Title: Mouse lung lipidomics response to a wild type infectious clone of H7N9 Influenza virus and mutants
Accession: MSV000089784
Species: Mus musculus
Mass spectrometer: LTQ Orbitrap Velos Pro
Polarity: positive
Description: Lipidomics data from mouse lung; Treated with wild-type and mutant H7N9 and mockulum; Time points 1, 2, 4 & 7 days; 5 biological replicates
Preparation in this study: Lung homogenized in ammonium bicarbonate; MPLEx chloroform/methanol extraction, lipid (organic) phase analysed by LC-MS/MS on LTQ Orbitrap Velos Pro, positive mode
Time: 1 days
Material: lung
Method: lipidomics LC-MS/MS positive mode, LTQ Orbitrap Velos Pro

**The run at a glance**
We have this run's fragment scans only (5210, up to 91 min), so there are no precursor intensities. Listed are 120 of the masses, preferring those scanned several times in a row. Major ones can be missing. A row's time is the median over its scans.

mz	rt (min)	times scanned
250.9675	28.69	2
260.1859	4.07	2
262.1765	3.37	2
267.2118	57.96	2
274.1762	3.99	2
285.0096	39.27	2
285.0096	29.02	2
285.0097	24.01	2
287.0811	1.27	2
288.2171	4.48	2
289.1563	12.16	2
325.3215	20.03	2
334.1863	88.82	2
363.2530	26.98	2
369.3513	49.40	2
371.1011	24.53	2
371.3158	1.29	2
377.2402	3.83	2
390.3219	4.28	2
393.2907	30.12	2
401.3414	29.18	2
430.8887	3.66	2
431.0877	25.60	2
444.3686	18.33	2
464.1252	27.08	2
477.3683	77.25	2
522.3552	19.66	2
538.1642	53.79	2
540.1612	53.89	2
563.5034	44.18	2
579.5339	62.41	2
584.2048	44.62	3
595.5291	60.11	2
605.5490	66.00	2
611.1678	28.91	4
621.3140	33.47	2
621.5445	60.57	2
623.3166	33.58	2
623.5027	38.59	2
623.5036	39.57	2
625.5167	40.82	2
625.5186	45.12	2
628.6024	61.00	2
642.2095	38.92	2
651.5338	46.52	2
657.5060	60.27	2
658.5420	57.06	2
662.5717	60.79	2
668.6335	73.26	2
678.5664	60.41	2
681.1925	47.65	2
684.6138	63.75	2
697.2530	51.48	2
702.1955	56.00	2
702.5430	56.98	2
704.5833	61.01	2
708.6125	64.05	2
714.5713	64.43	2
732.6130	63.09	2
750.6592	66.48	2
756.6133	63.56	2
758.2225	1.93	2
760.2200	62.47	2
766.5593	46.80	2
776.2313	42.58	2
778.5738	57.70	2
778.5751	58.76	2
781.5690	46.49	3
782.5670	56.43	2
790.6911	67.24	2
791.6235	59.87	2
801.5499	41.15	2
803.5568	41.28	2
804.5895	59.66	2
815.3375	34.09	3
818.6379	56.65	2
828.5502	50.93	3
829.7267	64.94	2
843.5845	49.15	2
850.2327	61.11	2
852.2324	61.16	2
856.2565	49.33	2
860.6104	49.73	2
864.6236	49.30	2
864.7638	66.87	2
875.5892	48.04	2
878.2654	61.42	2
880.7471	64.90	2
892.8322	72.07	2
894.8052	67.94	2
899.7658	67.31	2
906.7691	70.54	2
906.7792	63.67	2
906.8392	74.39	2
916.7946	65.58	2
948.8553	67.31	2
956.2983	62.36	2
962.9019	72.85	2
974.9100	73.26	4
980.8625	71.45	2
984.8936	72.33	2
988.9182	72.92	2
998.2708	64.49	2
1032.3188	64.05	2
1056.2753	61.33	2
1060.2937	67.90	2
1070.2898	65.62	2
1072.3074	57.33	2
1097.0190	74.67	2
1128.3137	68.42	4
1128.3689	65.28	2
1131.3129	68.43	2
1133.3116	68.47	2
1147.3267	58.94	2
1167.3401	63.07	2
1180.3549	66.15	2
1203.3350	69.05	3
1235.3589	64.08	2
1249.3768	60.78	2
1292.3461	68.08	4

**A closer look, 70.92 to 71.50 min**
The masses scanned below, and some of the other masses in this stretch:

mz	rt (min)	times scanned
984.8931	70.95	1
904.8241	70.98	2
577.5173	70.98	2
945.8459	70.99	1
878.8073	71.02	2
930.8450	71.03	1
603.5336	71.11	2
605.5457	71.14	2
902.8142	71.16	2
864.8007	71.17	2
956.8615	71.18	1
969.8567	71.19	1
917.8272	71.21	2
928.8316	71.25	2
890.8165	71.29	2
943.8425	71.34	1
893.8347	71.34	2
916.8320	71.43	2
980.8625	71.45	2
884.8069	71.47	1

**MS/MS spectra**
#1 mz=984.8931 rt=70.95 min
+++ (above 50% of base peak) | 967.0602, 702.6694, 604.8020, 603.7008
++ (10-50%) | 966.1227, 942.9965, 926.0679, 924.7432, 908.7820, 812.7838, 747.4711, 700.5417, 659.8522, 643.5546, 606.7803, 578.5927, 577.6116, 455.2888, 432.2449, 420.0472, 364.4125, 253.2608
Ion formula probably C63H118NO6+.

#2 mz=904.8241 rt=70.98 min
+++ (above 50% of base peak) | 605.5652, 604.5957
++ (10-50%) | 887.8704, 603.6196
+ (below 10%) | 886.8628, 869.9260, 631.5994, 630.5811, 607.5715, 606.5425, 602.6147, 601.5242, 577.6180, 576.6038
Ion formula probably C57H108NO6+. The selected precursor is its M+2 isotope peak.

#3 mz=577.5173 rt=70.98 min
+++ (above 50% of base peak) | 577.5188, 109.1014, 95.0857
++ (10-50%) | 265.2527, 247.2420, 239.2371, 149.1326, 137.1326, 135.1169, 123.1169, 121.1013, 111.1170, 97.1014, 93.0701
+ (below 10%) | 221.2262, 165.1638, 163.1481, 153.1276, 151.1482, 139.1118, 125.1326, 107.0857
Composition C37H69O4+; not identified further.
Assigned peaks: 93.0701 = C7H9+ | 95.0857 = C7H11+ | 97.1014 = C7H13+ | 107.0857 = C8H11+ | 109.1014 = C8H13+ | 111.1170 = C8H15+ | 121.1013 = C9H13+ | 123.1169 = C9H15+ | 125.1326 = C9H17+ | 135.1169 = C10H15+ | 137.1326 = C10H17+ | 139.1118 = C9H15O+ | 149.1326 = C11H17+ | 151.1482 = C11H19+ | 153.1276 = C10H17O+ | 163.1481 = C12H19+ | 165.1638 = C12H21+ | 221.2262 = C16H29+ | 239.2371 = C16H31O+ | 247.2420 = C18H31+ | 265.2527 = C18H33O+ | 577.5188 = precursor

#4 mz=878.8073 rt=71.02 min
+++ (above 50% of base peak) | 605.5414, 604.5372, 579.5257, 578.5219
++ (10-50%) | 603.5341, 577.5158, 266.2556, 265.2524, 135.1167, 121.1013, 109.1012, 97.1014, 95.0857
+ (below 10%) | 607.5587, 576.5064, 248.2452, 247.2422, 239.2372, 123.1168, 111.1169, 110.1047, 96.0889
Ion formula probably C55H106NO6+. The selected precursor is its M+2 isotope peak.

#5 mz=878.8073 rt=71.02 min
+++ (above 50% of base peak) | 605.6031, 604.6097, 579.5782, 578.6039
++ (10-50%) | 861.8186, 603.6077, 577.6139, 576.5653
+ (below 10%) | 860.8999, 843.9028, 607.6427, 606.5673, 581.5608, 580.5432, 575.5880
Composition C55H106NO6+; not identified further. The selected precursor is its M+2 isotope peak.

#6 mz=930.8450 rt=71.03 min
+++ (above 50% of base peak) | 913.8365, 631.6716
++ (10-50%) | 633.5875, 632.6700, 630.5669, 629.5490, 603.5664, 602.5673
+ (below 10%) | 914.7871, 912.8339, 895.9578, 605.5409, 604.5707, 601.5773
Ion formula probably C59H112NO6+.

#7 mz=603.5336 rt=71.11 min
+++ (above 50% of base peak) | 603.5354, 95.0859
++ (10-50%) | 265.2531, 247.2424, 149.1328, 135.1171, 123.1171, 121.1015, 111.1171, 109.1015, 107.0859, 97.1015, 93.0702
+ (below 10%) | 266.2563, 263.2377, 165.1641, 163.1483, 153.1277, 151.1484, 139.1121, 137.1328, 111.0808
Composition C39H71O4+; not identified further.
Assigned peaks: 93.0702 = C7H9+ | 95.0859 = C7H11+ | 97.1015 = C7H13+ | 107.0859 = C8H11+ | 109.1015 = C8H13+ | 111.0808 = C7H11O+ | 111.1171 = C8H15+ | 121.1015 = C9H13+ | 123.1171 = C9H15+ | 135.1171 = C10H15+ | 137.1328 = C10H17+ | 139.1121 = C9H15O+ | 149.1328 = C11H17+ | 151.1484 = C11H19+ | 153.1277 = C10H17O+ | 163.1483 = C12H19+ | 165.1641 = C12H21+ | 247.2424 = C18H31+ | 263.2377 = C18H31O+ | 265.2531 = C18H33O+ | 603.5354 = precursor

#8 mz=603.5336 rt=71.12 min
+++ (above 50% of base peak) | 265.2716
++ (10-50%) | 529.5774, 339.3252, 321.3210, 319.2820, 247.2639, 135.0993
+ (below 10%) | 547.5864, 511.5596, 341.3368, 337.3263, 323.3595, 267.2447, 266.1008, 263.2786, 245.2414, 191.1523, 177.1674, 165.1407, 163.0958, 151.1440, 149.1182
Ion formula probably C39H71O4+.

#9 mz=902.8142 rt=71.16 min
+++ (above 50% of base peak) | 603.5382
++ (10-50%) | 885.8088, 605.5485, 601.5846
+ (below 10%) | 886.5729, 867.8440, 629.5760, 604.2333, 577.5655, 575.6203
Level 3: TG 54:3 | C57H104O6 | [M+NH4]+. Only the total of carbons and double bonds is known.
Assigned peaks: 603.5382 = C39H71O4+ | 605.5485 = C39H73O4+

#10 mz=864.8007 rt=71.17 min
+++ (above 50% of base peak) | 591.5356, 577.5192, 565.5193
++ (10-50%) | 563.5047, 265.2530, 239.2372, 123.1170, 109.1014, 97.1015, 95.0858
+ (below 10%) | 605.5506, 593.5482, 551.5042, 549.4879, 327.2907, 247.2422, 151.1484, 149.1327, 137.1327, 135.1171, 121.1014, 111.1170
Lipid: TG 51:1 (C54H102O6, [M+NH4]+).
Assigned peaks: 95.0858 = C7H11+ | 97.1015 = C7H13+ | 109.1014 = C8H13+ | 111.1170 = C8H15+ | 121.1014 = C9H13+ | 123.1170 = C9H15+ | 135.1171 = C10H15+ | 137.1327 = C10H17+ | 149.1327 = C11H17+ | 239.2372 = C16H31O+ | 247.2422 = C18H31+ | 265.2530 = C18H33O+ | 549.4879 = C35H65O4+ | 551.5042 = C35H67O4+ | 563.5047 = C36H67O4+ | 565.5193 = C36H69O4+ | 577.5192 = C37H69O4+ | 591.5356 = C38H71O4+ | 605.5506 = C39H73O4+

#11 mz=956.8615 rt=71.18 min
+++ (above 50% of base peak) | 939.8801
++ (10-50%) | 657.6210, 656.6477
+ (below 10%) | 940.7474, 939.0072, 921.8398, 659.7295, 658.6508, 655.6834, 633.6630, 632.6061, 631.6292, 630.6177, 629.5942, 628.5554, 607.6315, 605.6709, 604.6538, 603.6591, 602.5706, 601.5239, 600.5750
Ion formula probably C61H114NO6+. Some main peaks are unassigned, so the spectrum may be mixed.

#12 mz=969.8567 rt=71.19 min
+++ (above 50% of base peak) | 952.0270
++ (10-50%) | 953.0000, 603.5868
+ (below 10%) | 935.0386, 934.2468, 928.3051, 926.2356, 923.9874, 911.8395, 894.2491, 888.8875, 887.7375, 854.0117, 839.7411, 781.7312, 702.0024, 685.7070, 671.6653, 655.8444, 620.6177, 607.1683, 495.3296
Composition C61H113N2O6+; not identified further. This ion alone may not settle the call. Some main peaks are unassigned, so the spectrum may be mixed.

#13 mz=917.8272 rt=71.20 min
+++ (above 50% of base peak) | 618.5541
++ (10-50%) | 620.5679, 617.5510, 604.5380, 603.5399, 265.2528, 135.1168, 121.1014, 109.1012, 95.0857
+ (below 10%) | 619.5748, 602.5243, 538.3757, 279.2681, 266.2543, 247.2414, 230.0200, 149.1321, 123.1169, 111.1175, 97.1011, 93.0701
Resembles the [M+NH4]+ spectrum of TG 53:3 (m/z 888.8015); the precursor differs by +CH3N. 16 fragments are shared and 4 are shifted. That gives C57H105NO6 ([M+NH4]+). Treat the relationship as a lead only.
Assigned peaks: 93.0701 = C7H9+ | 95.0857 = C7H11+ | 97.1011 = C7H13+ | 109.1012 = C8H13+ | 111.1175 = C8H15+ | 121.1014 = C9H13+ | 123.1169 = C9H15+ | 135.1168 = C10H15+ | 149.1321 = C11H17+ | 247.2414 = C18H31+ | 265.2528 = C18H33O+ | 279.2681 = C19H35O+ | 617.5510 = C40H73O4+

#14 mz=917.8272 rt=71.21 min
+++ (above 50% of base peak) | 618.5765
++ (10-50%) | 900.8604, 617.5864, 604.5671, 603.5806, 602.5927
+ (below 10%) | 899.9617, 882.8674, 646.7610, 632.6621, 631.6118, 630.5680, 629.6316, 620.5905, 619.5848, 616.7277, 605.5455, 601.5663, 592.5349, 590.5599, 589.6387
Ion formula probably C57H109N2O6+. This ion alone may not settle the call.

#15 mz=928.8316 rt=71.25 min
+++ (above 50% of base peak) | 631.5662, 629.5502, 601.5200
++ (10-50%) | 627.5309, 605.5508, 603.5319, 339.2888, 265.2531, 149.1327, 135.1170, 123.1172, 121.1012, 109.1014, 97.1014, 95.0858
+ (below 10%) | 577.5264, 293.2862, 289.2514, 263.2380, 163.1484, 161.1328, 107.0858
Level 3: TG 56:4 | C59H106O6 | [M+NH4]+.
Assigned peaks: 95.0858 = C7H11+ | 97.1014 = C7H13+ | 107.0858 = C8H11+ | 109.1014 = C8H13+ | 121.1012 = C9H13+ | 123.1172 = C9H15+ | 135.1170 = C10H15+ | 149.1327 = C11H17+ | 161.1328 = C12H17+ | 163.1484 = C12H19+ | 263.2380 = C18H31O+ | 265.2531 = C18H33O+ | 289.2514 = C20H33O+ | 339.2888 = C21H39O3+ | 601.5200 = C39H69O4+ | 605.5508 = C39H73O4+ | 629.5502 = C41H73O4+ | 631.5662 = C41H75O4+

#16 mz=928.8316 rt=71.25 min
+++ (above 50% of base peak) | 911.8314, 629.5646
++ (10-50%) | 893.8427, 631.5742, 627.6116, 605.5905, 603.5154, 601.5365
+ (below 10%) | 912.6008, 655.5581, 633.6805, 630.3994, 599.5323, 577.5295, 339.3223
Composition C59H110NO6+; not identified further.
Assigned peaks: 627.6116 = C43H79O2+ | 911.8314 = C59H109NO5+•

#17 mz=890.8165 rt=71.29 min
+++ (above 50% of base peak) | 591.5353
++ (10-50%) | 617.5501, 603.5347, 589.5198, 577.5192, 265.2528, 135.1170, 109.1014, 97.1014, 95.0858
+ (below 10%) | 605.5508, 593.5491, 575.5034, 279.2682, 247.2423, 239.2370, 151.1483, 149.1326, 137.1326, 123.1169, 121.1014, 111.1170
Lipid: TG 53:2 (C56H104O6, [M+NH4]+). Only the total of carbons and double bonds is known.
Assigned peaks: 95.0858 = C7H11+ | 97.1014 = C7H13+ | 109.1014 = C8H13+ | 111.1170 = C8H15+ | 121.1014 = C9H13+ | 123.1169 = C9H15+ | 135.1170 = C10H15+ | 149.1326 = C11H17+ | 247.2423 = C18H31+ | 265.2528 = C18H33O+ | 575.5034 = C37H67O4+ | 577.5192 = C37H69O4+ | 589.5198 = C38H69O4+ | 591.5353 = C38H71O4+ | 603.5347 = C39H71O4+ | 605.5508 = C39H73O4+ | 617.5501 = C40H73O4+

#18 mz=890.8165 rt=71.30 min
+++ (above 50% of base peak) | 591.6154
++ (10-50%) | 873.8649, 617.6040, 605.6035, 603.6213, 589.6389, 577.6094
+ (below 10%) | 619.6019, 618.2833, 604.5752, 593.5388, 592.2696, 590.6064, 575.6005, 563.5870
Composition C56H108NO6+; not identified further. A better scan would help confirm this.

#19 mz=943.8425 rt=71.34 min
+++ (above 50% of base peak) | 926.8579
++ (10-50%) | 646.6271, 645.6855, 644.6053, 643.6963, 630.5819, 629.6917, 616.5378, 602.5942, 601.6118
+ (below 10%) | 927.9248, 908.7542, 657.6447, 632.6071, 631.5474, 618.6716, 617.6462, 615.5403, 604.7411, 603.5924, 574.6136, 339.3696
Ion formula probably C59H111N2O6+. This ion alone may not settle the call.

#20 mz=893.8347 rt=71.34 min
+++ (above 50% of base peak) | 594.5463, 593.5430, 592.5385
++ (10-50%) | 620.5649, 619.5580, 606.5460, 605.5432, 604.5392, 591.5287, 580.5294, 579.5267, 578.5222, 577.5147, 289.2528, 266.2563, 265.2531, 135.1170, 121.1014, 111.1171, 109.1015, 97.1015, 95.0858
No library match. No formula scored well. Low-mass fragments fit 135.1170 C10H15+, 121.1014 C9H13+, 111.1171 C8H15+, 109.1015 C8H13+, 97.1015 C7H13+, 95.0858 C7H11+.

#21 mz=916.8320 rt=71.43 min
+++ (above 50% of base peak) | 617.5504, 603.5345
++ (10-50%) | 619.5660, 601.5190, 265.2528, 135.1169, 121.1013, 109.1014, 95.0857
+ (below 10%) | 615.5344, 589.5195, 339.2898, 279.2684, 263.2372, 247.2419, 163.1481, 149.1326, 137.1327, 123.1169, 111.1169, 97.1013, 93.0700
Level 3: TG 55:3 | C58H106O6 | [M+NH4]+. Sum composition; the individual chains are not resolved.
Assigned peaks: 95.0857 = C7H11+ | 97.1013 = C7H13+ | 109.1014 = C8H13+ | 111.1169 = C8H15+ | 121.1013 = C9H13+ | 123.1169 = C9H15+ | 135.1169 = C10H15+ | 149.1326 = C11H17+ | 247.2419 = C18H31+ | 265.2528 = C18H33O+ | 279.2684 = C19H35O+ | 339.2898 = C21H39O3+ | 601.5190 = C39H69O4+ | 603.5345 = C39H71O4+ | 615.5344 = C40H71O4+ | 617.5504 = C40H73O4+ | 619.5660 = C40H75O4+

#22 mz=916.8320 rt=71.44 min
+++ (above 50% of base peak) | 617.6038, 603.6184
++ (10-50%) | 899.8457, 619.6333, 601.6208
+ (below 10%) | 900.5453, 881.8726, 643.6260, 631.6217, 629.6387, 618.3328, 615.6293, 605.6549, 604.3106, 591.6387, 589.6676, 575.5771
Ion formula probably C58H110NO6+. A better scan would help confirm this.

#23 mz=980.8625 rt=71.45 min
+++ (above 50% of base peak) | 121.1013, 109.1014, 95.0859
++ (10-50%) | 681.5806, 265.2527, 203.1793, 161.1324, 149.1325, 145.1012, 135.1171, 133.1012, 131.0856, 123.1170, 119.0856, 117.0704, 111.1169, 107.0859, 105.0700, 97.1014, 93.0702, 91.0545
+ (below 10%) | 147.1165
C63H114NO6+; most likely C63H110O6 as [M+NH4]+. No structure assigned.
Assigned peaks: 91.0545 = C7H7+ | 93.0702 = C7H9+ | 95.0859 = C7H11+ | 97.1014 = C7H13+ | 105.0700 = C8H9+ | 107.0859 = C8H11+ | 109.1014 = C8H13+ | 111.1169 = C8H15+ | 117.0704 = C9H9+ | 119.0856 = C9H11+ | 121.1013 = C9H13+ | 123.1170 = C9H15+ | 131.0856 = C10H11+ | 133.1012 = C10H13+ | 135.1171 = C10H15+ | 145.1012 = C11H13+ | 147.1165 = C11H15+ | 149.1325 = C11H17+ | 161.1324 = C12H17+ | 203.1793 = C15H23+ | 265.2527 = C18H33O+ | 681.5806 = C45H77O4+

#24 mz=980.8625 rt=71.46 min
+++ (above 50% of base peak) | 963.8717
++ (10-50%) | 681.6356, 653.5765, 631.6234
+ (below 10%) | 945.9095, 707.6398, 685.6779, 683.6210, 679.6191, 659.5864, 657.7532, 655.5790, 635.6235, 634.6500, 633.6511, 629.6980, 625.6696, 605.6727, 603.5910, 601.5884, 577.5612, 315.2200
Composition C63H114NO6+; not identified further. A better scan would help confirm this. Some main peaks are unassigned, so the spectrum may be mixed.

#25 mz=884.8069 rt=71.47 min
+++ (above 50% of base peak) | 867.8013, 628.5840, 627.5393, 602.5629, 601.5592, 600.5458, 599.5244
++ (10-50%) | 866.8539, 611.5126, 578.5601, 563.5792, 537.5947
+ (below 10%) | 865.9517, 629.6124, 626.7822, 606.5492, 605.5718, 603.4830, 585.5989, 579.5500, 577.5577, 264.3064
Ion formula probably C57H106NO5+. A better scan would help confirm this.
Candidates for C57H105NO5 [M+H]+, with the chance of each: CCCCCCC=CCC=CCCCCCCCCCC(=O)OCCCCCCC=CCCCCCCCCCC(=O)NC(CO)C(O)C=CCCCCCCCCCCCCC 0.07 | CCCCC=CCC=CCCCCCCCC(=O)OCCCCCCCCCCC=CCCCCCCCCCC(=O)NC(CO)C(O)C=CCCCCCCCCCCCCC 0.05 | CCCCCCCCCC=CCCCCCCCC(=O)OCCCCCC=CCC=CCCCCCCCCCC(=O)NC(CO)C(O)C=CCCCCCCCCCCCCC 0.04 | CCCCCC=CCC=CCCCCCCCCCC(=O)OCCCCCCCCCC=CCCCCCCCC(=O)NC(CO)C(O)C=CCCCCCCCCCCCCC 0.04 | CCCCCCC=CCC=CCCCCCCCC(=O)OCCCCCCCCC=CCCCCCCCCCC(=O)NC(CO)C(O)C=CCCCCCCCCCCCCC 0.04 | none of these 0.76
Assigned peaks: 537.5947 = C37H77O+ | 563.5792 = C38H75O2+ | 577.5577 = C38H73O3+ | 579.5500 = C41H71O+ | 585.5989 = C41H77O+ | 600.5458 = C40H72O3+• | 601.5592 = C40H73O3+ | 602.5629 = C40H74O3+• | 606.5492 = C38H72NO4+ | 867.8013 = C57H105NO4+•

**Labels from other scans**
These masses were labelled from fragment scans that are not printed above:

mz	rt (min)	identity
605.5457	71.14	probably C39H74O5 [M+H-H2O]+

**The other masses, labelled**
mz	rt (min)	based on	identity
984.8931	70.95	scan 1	tentatively C63H118NO6+
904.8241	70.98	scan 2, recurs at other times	perhaps an isotope peak of C57H108NO6+ (perhaps background, or a peak's tail)
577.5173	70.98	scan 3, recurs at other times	C37H69O4+ (perhaps background, or a peak's tail)
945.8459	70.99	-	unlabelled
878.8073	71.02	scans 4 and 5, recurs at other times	perhaps an isotope peak of C55H106NO6+ (perhaps background, or a peak's tail)
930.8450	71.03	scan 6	tentatively C59H112NO6+
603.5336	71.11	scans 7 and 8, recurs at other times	C39H71O4+ (perhaps background, or a peak's tail)
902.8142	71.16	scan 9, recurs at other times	TG 54:3, C57H104O6 [M+NH4]+ (perhaps background, or a peak's tail)
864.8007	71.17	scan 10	TG 51:1, C54H102O6 [M+NH4]+
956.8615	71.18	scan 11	tentatively C61H114NO6+ (the spectrum may be mixed)
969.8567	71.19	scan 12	probably C61H113N2O6+ (the spectrum may be mixed)
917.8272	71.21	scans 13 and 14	probably C57H105NO6 [M+NH4]+
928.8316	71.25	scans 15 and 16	TG 56:4, C59H106O6 [M+NH4]+
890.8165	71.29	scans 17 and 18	TG 53:2, C56H104O6 [M+NH4]+
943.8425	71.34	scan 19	tentatively C59H111N2O6+
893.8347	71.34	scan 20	unlabelled
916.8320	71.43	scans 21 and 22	TG 55:3, C58H106O6 [M+NH4]+
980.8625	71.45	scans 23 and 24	probably C63H110O6 [M+NH4]+
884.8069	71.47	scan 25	tentatively C57H106NO5+